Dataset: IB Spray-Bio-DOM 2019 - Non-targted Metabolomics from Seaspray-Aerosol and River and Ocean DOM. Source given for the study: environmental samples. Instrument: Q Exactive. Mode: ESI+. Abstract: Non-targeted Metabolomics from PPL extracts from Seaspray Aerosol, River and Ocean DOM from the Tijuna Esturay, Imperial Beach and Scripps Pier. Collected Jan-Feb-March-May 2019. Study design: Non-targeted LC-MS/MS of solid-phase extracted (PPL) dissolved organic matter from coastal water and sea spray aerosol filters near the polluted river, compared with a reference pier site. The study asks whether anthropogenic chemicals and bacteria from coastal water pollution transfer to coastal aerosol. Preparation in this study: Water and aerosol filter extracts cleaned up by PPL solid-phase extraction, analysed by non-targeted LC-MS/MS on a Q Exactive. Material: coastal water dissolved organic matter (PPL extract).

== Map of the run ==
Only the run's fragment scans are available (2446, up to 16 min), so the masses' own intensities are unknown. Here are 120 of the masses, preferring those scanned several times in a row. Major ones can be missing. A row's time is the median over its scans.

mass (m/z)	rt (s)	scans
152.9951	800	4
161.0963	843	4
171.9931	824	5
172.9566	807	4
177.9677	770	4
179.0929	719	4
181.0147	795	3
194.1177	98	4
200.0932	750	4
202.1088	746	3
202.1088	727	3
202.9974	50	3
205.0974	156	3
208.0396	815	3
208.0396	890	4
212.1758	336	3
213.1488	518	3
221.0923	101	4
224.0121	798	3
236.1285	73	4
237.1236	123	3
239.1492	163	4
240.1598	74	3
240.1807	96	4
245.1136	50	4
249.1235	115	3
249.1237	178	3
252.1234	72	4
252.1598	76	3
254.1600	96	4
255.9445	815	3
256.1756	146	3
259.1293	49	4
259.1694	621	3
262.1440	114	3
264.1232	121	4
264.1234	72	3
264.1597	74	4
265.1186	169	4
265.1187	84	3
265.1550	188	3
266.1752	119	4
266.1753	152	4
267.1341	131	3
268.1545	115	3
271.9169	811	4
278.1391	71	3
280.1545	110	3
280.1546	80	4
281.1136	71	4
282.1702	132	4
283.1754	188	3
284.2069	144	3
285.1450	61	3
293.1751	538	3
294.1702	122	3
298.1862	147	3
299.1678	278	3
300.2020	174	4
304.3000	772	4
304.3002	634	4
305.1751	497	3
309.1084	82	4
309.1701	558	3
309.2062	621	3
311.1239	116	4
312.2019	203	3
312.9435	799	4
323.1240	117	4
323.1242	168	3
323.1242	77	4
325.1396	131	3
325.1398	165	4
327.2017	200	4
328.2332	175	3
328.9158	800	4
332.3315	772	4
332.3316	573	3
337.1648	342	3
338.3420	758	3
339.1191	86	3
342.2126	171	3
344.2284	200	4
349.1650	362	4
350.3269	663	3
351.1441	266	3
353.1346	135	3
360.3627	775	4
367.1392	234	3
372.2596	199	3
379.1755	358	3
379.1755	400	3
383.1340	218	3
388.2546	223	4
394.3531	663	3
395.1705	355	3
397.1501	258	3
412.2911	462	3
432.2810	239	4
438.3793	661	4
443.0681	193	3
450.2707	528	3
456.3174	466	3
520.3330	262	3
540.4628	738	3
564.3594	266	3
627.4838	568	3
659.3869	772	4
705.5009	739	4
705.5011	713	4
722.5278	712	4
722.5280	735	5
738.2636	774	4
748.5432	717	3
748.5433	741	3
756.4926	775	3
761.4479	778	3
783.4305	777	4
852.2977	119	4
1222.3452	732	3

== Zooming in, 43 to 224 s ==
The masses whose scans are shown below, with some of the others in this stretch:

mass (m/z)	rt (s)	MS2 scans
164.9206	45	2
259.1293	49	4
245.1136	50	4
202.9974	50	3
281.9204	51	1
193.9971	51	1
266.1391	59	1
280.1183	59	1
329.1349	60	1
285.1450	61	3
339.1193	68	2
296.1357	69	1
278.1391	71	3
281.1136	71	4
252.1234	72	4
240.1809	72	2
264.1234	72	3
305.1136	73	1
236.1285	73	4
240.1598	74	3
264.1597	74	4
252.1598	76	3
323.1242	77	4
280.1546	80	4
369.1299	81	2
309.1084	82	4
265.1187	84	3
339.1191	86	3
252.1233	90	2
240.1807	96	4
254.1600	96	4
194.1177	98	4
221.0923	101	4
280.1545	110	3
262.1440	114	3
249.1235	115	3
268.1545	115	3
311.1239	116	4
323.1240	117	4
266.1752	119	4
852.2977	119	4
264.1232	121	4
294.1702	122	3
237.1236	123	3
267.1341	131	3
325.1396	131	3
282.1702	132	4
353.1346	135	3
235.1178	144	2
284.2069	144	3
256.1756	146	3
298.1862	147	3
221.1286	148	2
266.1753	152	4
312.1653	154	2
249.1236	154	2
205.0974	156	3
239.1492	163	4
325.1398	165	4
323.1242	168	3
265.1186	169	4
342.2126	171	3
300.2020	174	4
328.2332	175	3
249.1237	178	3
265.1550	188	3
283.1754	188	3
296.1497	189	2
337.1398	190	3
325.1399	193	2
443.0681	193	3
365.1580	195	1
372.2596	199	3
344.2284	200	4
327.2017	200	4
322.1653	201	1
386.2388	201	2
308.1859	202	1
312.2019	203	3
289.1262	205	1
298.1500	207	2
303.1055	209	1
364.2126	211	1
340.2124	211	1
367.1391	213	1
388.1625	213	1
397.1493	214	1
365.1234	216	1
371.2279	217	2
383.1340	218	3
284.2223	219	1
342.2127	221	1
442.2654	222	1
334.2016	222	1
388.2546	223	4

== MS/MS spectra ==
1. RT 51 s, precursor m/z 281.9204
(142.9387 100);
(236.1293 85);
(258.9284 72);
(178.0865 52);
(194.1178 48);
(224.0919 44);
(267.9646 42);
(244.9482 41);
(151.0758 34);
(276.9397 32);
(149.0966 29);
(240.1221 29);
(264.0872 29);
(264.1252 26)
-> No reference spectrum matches. No formula scored well.

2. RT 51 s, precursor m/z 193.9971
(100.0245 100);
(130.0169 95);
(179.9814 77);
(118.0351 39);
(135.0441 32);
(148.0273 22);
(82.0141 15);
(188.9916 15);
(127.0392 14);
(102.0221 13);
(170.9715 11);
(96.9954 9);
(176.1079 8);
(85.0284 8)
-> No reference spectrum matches. No formula scored well. Small ions: 127.0392 C6H7O3+.

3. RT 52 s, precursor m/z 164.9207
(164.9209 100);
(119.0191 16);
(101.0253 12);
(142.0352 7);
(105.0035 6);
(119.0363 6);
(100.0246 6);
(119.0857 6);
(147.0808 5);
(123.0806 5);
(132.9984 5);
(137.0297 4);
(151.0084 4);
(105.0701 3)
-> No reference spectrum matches. No formula scored well.

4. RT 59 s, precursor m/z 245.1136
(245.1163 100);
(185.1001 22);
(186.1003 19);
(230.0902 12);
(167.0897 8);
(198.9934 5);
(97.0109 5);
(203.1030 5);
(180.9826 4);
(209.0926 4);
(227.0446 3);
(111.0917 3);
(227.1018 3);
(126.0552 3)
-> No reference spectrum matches. No formula scored well. Mass differences fit 2 H2O to 209.0926, C2H2O to 203.1030. Small ions: 126.0552 C6H8NO2+, 111.0917 C6H11N2+.

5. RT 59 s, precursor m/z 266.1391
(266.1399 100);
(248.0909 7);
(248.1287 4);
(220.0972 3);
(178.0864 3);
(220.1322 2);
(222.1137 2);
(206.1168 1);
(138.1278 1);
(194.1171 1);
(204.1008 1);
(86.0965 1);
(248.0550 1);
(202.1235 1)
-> The ion is C14H20NO4+. Estimated probability 0.99.
Peak assignments: m/z 86.0965 C5H12N+; m/z 138.1278 C9H16N+; m/z 178.0864 C10H12NO2+; m/z 194.1171 C11H16NO2+; m/z 202.1235 C13H16NO+; m/z 220.0972 C12H14NO3+; m/z 222.1137 C12H16NO3+; m/z 248.1287 C14H18NO3+; m/z 266.1399 C14H20NO4+ precursor

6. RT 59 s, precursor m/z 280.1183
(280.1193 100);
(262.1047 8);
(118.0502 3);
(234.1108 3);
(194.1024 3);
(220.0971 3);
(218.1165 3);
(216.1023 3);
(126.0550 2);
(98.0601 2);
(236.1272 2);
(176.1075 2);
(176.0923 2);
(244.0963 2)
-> Best ion formula, uncertain: C14H18NO5+. Estimated probability 0.85.
Chance of each structure for C14H17NO5 [M+H]+: 0.19 O=C(O)C1C2C=CC3(CN(CC4CCCO4)C(=O)C13)O2; 0.81 not listed
Peak assignments: m/z 98.0601 C5H8NO+; m/z 118.0502 C4H8NO3+; m/z 126.0550 C6H8NO2+; m/z 176.0923 C7H14NO4+; m/z 176.1075 C11H14NO+; m/z 216.1023 C13H14NO2+; m/z 220.0971 C12H14NO3+; m/z 244.0963 C14H14NO3+; m/z 280.1193 C14H18NO5+ precursor

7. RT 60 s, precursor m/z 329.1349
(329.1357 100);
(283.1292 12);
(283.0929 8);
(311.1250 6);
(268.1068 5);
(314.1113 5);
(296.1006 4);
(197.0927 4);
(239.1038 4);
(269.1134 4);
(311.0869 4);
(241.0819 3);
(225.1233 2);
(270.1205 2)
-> Tentatively CC=C(NC1=C(OC)C(=NCC(=O)O)CC(O)(CO)C1)C(=O)O (C14H20N2O7, [M+H]+). Estimated probability 0.53. Class: Carboxylic acids and derivatives.
Chance of each structure for C14H20N2O7 [M+H]+: 0.53 CC=C(NC1=C(OC)C(=NCC(=O)O)CC(O)(CO)C1)C(=O)O; 0.09 COC1=C(NCC(=O)O)CC(=CO)C=C1NC(C(=O)O)C(C)O; 0.38 not listed
Peak assignments: m/z 197.0927 C9H13N2O3+; m/z 225.1233 C11H17N2O3+; m/z 239.1038 C11H15N2O4+; m/z 241.0819 C10H13N2O5+; m/z 268.1068 C12H16N2O5+•; m/z 269.1134 C12H17N2O5+; m/z 270.1205 C12H18N2O5+•; m/z 283.0929 C12H15N2O6+; m/z 283.1292 C13H19N2O5+; m/z 296.1006 C13H16N2O6+•; m/z 311.1250 C14H19N2O6+; m/z 314.1113 C13H18N2O7+•; m/z 329.1357 C14H21N2O7+ precursor

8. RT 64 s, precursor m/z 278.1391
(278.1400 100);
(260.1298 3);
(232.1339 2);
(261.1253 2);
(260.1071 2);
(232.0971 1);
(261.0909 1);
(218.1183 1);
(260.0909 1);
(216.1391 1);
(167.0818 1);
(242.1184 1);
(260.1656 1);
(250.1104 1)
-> C15H20NO4+; most likely C15H19NO4 as [M+H]+. No structure assigned. Estimated probability 0.80.
Peak assignments: m/z 216.1391 C14H18NO+; m/z 218.1183 C13H16NO2+; m/z 232.0971 C13H14NO3+; m/z 232.1339 C14H18NO2+; m/z 242.1184 C15H16NO2+; m/z 278.1400 C15H20NO4+ precursor

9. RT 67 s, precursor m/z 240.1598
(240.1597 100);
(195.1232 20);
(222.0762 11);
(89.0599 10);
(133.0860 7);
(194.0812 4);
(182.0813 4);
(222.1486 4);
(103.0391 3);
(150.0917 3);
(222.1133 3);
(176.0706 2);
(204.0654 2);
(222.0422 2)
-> Best ion formula, uncertain: C13H22NO3+.

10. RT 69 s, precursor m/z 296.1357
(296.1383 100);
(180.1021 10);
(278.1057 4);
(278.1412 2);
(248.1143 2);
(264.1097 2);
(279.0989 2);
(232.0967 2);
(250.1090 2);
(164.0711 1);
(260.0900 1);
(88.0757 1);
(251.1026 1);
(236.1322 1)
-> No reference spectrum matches. No formula scored well. Mass differences fit CH4O to 264.1097. Small ions: 88.0757 C4H10NO+.

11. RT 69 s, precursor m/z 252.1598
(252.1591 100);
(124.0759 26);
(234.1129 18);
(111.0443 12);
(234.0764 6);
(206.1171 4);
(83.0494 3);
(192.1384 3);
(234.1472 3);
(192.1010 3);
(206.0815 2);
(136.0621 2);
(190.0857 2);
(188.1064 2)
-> Best ion formula, uncertain: C14H22NO3+. Estimated probability 0.69.
Peak assignments: m/z 83.0494 C5H7O+; m/z 111.0443 C6H7O2+; m/z 124.0759 C7H10NO+; m/z 188.1064 C12H14NO+; m/z 190.0857 C11H12NO2+; m/z 192.1384 C12H18NO+; m/z 206.1171 C12H16NO2+; m/z 252.1591 C14H22NO3+ precursor

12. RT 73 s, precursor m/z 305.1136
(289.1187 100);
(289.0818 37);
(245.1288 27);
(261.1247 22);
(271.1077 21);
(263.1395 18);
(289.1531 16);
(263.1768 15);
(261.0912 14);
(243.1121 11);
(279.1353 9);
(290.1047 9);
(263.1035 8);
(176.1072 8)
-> Best ion formula, uncertain: C15H17N2O5+.

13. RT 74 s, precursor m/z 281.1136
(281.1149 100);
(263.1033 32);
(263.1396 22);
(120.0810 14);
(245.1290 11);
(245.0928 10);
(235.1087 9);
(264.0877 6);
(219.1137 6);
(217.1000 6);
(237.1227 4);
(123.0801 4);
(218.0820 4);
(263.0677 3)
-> C13H17N2O5+; most likely C13H16N2O5 as [M+H]+. No structure assigned. Estimated probability 0.87.
Peak assignments: m/z 120.0810 C8H10N+; m/z 123.0801 C8H11O+; m/z 218.0820 C12H12NO3+; m/z 219.1137 C12H15N2O2+; m/z 235.1087 C12H15N2O3+; m/z 245.0928 C13H13N2O3+; m/z 263.1033 C13H15N2O4+; m/z 264.0877 C13H14NO5+; m/z 281.1149 C13H17N2O5+ precursor

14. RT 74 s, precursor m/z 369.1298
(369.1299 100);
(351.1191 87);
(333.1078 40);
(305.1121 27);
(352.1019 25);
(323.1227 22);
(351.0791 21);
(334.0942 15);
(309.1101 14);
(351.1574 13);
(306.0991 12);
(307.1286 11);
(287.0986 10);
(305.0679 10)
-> Best ion formula, uncertain: C16H21N2O8+. This scan alone may not settle the call.

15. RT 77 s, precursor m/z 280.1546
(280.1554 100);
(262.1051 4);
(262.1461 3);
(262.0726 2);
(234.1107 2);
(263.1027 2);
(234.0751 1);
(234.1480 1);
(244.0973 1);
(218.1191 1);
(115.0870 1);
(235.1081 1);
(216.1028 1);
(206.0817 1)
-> Best ion formula, uncertain: C15H22NO4+. This scan alone may not settle the call.

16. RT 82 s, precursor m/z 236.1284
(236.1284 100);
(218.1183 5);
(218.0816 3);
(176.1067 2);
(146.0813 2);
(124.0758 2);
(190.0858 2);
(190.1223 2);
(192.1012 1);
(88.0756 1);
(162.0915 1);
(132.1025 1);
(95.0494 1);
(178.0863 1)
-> C13H18NO3+; most likely C13H17NO3 as [M+H]+. No structure assigned. Estimated probability 0.72.
Peak assignments: m/z 88.0756 C4H10NO+; m/z 95.0494 C6H7O+; m/z 124.0758 C7H10NO+; m/z 132.1025 C6H14NO2+; m/z 146.0813 C6H12NO3+; m/z 162.0915 C10H12NO+; m/z 176.1067 C11H14NO+; m/z 178.0863 C10H12NO2+; m/z 190.0858 C11H12NO2+; m/z 190.1223 C12H16NO+; m/z 218.1183 C13H16NO2+; m/z 236.1284 C13H18NO3+ precursor

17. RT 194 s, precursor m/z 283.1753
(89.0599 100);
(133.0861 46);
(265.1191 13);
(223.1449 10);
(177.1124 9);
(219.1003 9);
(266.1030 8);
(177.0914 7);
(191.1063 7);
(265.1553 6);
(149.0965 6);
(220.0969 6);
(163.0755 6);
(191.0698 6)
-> Tentatively Hexaethylene glycol, OCCOCCOCCOCCOCCOCCO (C12H26O7, [M+H]+). This scan alone may not settle the call. Estimated probability 0.52.
Chance of each structure for C12H26O7 [M+H]+: 0.52 Hexaethylene glycol, OCCOCCOCCOCCOCCOCCO; 0.48 not listed
Peak assignments: m/z 89.0599 C4H9O2+; m/z 133.0861 C6H13O3+; m/z 149.0965 C10H13O+; m/z 177.1124 C8H17O4+

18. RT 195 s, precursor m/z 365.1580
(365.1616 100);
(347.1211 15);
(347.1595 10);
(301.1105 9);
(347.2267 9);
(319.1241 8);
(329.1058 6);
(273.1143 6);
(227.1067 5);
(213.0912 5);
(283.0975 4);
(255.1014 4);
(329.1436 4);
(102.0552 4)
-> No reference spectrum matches. No formula scored well. Small ions: 102.0552 C4H8NO2+.

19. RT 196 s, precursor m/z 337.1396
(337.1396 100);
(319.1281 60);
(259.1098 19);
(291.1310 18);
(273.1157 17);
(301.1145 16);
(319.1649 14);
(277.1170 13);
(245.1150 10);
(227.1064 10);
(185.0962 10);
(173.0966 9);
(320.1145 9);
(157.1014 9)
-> Best ion formula, uncertain: C16H21N2O6+.

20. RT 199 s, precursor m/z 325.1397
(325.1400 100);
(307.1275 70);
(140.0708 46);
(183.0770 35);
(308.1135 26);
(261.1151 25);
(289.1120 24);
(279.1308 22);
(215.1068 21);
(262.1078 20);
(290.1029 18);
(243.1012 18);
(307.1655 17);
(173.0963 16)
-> The ion is C15H21N2O6+. Estimated probability 0.99.
Peak assignments: m/z 140.0708 C7H10NO2+; m/z 173.0963 C12H13O+; m/z 183.0770 C8H11N2O3+; m/z 215.1068 C14H15O2+; m/z 262.1078 C14H16NO4+; m/z 290.1029 C15H16NO5+; m/z 308.1135 C15H18NO6+; m/z 325.1400 C15H21N2O6+ precursor

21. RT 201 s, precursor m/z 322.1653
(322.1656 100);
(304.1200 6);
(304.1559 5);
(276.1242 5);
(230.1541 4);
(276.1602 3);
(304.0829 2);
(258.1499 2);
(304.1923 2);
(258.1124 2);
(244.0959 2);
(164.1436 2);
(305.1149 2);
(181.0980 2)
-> C17H24NO5+; most likely C17H23NO5 as [M+H]+. No structure assigned. Estimated probability 0.88.
Peak assignments: m/z 164.1436 C11H18N+; m/z 230.1541 C15H20NO+; m/z 258.1124 C15H16NO3+; m/z 258.1499 C16H20NO2+; m/z 276.1242 C15H18NO4+; m/z 276.1602 C16H22NO3+; m/z 304.1559 C17H22NO4+; m/z 322.1656 C17H24NO5+ precursor

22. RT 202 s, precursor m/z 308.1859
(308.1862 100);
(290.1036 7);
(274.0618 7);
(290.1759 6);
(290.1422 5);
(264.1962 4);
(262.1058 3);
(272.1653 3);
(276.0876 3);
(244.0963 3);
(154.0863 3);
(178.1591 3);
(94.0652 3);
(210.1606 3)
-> Best ion formula, uncertain: C17H26NO4+. This scan alone may not settle the call.

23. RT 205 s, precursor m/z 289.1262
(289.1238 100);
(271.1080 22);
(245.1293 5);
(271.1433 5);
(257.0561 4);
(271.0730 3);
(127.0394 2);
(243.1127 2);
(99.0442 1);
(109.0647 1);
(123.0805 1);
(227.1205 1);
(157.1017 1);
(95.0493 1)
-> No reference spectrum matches. No formula scored well. Small ions: 157.1017 C12H13+, 123.0805 C8H11O+, 109.0647 C7H9O+, 99.0442 C5H7O2+, 95.0493 C6H7O+.

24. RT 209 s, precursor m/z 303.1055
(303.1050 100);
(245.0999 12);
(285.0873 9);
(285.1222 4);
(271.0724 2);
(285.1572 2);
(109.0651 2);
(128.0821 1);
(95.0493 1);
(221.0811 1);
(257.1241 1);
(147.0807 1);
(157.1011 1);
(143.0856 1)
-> Best ion formula, uncertain: C11H20NaO8+. This scan alone may not settle the call.

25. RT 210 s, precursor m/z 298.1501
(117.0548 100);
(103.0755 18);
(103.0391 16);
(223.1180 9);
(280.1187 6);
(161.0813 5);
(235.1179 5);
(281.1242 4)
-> Tentatively COC(=O)COCCOCCOCCOCC(=O)O (C11H20O8, [M+NH4]+). Estimated probability 0.57. Class: Carboxylic acids and derivatives.
Chance of each structure for C11H20O8 [M+NH4]+: 0.57 COC(=O)COCCOCCOCCOCC(=O)O; 0.43 not listed
Peak assignments: m/z 103.0391 C4H7O3+; m/z 103.0755 C5H11O2+; m/z 117.0548 C5H9O3+; m/z 161.0813 C7H13O4+; m/z 223.1180 C9H19O6+; m/z 235.1179 C10H19O6+; m/z 281.1242 C11H21O8+

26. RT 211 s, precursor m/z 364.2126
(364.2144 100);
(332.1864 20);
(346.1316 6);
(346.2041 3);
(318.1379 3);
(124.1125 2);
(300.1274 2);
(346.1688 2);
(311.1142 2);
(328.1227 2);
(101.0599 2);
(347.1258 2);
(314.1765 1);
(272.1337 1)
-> C20H30NO5+; most likely C20H29NO5 as [M+H]+. No structure assigned. Estimated probability 0.82.
Peak assignments: m/z 101.0599 C5H9O2+; m/z 124.1125 C8H14N+; m/z 314.1765 C19H24NO3+; m/z 332.1864 C19H26NO4+; m/z 364.2144 C20H30NO5+ precursor

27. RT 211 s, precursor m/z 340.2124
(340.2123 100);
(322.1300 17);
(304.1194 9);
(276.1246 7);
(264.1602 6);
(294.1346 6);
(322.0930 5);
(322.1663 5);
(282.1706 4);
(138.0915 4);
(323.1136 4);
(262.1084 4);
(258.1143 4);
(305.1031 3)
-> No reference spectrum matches. No formula scored well. Small ions: 138.0915 C8H12NO+.

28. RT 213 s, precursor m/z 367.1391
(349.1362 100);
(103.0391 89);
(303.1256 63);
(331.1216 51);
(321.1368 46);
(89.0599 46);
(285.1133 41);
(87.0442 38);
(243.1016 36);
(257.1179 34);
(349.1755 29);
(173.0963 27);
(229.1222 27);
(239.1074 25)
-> C18H23O8+; most likely C18H22O8 as [M+H]+. No structure assigned. Estimated probability 0.92.
Peak assignments: m/z 87.0442 C4H7O2+; m/z 89.0599 C4H9O2+; m/z 103.0391 C4H7O3+; m/z 173.0963 C12H13O+; m/z 229.1222 C15H17O2+; m/z 239.1074 C16H15O2+; m/z 243.1016 C15H15O3+; m/z 257.1179 C16H17O3+; m/z 285.1133 C17H17O4+

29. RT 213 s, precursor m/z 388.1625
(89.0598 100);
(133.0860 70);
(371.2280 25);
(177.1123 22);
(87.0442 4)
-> C17H26NO9+; most likely C17H22O9 as [M+NH4]+. No structure assigned. Estimated probability 0.87.
Peak assignments: m/z 89.0598 C4H9O2+; m/z 133.0860 C6H13O3+; m/z 177.1123 C8H17O4+

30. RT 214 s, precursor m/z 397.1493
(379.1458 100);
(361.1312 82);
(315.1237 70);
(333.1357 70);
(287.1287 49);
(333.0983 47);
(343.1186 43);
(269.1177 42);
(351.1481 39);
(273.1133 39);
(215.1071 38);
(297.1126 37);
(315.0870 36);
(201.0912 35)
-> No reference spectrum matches. No formula scored well. Mass differences fit 3 H2O to 343.1186.

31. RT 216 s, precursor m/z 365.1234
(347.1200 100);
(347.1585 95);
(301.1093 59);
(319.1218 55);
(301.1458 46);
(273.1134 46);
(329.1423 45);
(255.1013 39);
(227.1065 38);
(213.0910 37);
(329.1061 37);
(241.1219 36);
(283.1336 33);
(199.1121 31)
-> Best ion formula, uncertain: C18H21O8+.

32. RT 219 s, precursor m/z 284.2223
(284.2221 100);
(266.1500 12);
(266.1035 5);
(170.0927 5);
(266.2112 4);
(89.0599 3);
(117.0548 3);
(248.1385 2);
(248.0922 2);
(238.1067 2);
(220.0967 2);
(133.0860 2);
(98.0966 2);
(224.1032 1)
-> The ion is C16H30NO3+. Another ion of the same compound would help confirm this.

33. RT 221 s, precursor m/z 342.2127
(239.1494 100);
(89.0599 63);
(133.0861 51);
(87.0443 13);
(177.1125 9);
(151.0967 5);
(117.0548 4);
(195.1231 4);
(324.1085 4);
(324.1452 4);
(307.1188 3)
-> C14H32NO8+; most likely C14H28O8 as [M+NH4]+. No structure assigned. Estimated probability 0.85.
Chance of each structure for C14H28O8 [M+NH4]+: 0.05 COC(=O)CCOCCOCCOCCOCCOCCO; 0.04 CC(C)(OCCOCCOCCOCCOCCO)C(=O)O (in silico); 0.03 formylmethyl hexaethylene glycol, O=CCOCCOCCOCCOCCOCCOCCO; 0.88 not listed
Peak assignments: m/z 87.0443 C4H7O2+; m/z 89.0599 C4H9O2+; m/z 133.0861 C6H13O3+; m/z 151.0967 C6H15O4+; m/z 177.1125 C8H17O4+; m/z 239.1494 C10H23O6+

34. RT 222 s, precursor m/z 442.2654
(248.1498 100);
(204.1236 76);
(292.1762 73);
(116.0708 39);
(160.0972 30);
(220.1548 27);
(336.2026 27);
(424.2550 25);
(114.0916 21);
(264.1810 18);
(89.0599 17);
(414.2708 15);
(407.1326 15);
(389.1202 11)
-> Best ion formula, uncertain: C19H40NO10+. This scan alone may not settle the call. Estimated probability 0.82.
Peak assignments: m/z 89.0599 C4H9O2+; m/z 114.0916 C6H12NO+; m/z 116.0708 C5H10NO2+; m/z 160.0972 C7H14NO3+; m/z 204.1236 C9H18NO4+; m/z 220.1548 C10H22NO4+; m/z 248.1498 C11H22NO5+; m/z 264.1810 C12H26NO5+; m/z 292.1762 C13H26NO6+; m/z 336.2026 C15H30NO7+; m/z 414.2708 C18H40NO9+; m/z 424.2550 C19H38NO9+

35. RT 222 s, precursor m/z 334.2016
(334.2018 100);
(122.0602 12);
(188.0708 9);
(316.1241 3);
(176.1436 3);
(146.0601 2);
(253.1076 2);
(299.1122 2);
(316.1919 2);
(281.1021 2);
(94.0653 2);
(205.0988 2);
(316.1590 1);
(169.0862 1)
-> Best ion formula, uncertain: C19H28NO4+. Estimated probability 0.75.
Peak assignments: m/z 94.0653 C6H8N+; m/z 122.0602 C7H8NO+; m/z 146.0601 C9H8NO+; m/z 169.0862 C9H13O3+; m/z 176.1436 C12H18N+; m/z 188.0708 C11H10NO2+; m/z 316.1919 C19H26NO3+; m/z 334.2018 C19H28NO4+ precursor

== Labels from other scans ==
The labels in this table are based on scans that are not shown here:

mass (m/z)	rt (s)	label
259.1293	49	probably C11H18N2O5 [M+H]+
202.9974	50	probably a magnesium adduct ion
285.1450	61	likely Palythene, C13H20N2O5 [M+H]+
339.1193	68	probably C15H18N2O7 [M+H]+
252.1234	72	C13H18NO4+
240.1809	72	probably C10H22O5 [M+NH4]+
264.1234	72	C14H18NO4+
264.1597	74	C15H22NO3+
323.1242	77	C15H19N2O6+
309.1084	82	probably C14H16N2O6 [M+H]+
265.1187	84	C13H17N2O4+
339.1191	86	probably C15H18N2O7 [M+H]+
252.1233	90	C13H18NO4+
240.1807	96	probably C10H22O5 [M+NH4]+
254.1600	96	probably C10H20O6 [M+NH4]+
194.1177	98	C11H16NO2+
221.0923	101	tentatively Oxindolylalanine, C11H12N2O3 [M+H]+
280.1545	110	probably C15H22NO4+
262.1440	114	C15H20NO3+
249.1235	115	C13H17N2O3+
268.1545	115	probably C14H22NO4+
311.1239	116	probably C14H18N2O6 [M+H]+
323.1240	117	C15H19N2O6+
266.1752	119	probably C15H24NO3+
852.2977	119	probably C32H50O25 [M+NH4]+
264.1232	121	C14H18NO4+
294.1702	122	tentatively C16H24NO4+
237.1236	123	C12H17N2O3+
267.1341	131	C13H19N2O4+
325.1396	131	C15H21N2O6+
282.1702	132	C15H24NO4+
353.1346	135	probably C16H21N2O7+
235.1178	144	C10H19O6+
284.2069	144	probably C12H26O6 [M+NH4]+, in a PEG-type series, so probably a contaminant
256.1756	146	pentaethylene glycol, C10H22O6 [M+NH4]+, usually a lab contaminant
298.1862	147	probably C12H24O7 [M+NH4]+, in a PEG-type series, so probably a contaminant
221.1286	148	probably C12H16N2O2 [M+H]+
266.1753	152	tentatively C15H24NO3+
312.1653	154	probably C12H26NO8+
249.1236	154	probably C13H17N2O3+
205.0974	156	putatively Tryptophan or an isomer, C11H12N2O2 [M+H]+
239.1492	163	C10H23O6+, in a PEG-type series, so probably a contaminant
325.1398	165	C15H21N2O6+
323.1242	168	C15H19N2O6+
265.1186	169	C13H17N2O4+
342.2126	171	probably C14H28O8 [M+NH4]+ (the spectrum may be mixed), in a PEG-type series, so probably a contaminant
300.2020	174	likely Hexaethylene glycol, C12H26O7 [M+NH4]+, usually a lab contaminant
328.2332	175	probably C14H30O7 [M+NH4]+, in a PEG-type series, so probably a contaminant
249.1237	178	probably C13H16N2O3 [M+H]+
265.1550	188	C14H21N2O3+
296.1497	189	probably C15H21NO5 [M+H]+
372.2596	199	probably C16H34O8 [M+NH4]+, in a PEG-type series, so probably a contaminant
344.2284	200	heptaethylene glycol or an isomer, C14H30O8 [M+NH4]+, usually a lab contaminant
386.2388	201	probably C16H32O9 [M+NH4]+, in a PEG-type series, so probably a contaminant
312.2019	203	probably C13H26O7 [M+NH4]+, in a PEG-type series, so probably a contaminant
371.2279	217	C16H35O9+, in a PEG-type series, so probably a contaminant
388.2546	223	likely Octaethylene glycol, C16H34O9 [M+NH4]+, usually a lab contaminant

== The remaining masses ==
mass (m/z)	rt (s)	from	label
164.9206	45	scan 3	unknown
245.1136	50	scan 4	unknown
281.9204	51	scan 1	unknown
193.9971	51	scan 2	unknown
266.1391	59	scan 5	C14H20NO4+
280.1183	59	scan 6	tentatively C14H18NO5+
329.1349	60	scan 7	tentatively CC=C(NC1=C(OC)C(=NCC(=O)O)CC(O)(CO)C1)C(=O)O, C14H20N2O7 [M+H]+
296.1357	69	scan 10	unknown
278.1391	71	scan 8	probably C15H19NO4 [M+H]+
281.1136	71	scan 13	probably C13H16N2O5 [M+H]+
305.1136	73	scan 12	tentatively C15H17N2O5+
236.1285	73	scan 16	probably C13H17NO3 [M+H]+
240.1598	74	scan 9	tentatively C13H22NO3+
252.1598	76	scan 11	tentatively C14H22NO3+
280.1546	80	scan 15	tentatively C15H22NO4+
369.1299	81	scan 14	tentatively C16H21N2O8+
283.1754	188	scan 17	tentatively Hexaethylene glycol, C12H26O7 [M+H]+, usually a lab contaminant
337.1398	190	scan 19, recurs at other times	tentatively C16H21N2O6+ (perhaps background, or a peak's tail)
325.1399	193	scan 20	C15H21N2O6+
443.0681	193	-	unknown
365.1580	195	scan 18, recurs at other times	unknown (perhaps background, or a peak's tail)
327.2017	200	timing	probably [M+H]+ of the molecule that gives 344.2284 (heptaethylene glycol or an isomer), usually a lab contaminant
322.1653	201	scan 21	probably C17H23NO5 [M+H]+
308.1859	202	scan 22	tentatively C17H26NO4+
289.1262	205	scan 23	unknown
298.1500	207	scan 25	tentatively COC(=O)COCCOCCOCCOCC(=O)O, C11H20O8 [M+NH4]+, usually a lab contaminant
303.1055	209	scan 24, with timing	probably [M+Na]+ of the molecule that gives 298.1500 (tentatively COC(=O)COCCOCCOCCOCC(=O)O), usually a lab contaminant
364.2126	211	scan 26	probably C20H29NO5 [M+H]+
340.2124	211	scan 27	unknown
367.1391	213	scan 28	probably C18H22O8 [M+H]+
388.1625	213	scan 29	probably C17H22O9 [M+NH4]+
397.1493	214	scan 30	unknown
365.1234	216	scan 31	tentatively C18H21O8+
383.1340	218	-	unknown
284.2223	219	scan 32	probably C16H30NO3+
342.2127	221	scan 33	probably C14H28O8 [M+NH4]+, in a PEG-type series, so probably a contaminant
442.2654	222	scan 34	tentatively C19H40NO10+
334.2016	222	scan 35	tentatively C19H28NO4+

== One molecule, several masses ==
- At 200 s, 2 masses probably come from one molecule, heptaethylene glycol or an isomer (C14H30O8), usually a lab contaminant: 344.2284 [M+NH4]+ and 327.2017 [M+H]+.
- At 207 s, 2 masses probably come from one molecule, tentatively COC(=O)COCCOCCOCCOCC(=O)O (C11H20O8), usually a lab contaminant: 298.1500 [M+NH4]+ and 303.1055 [M+Na]+.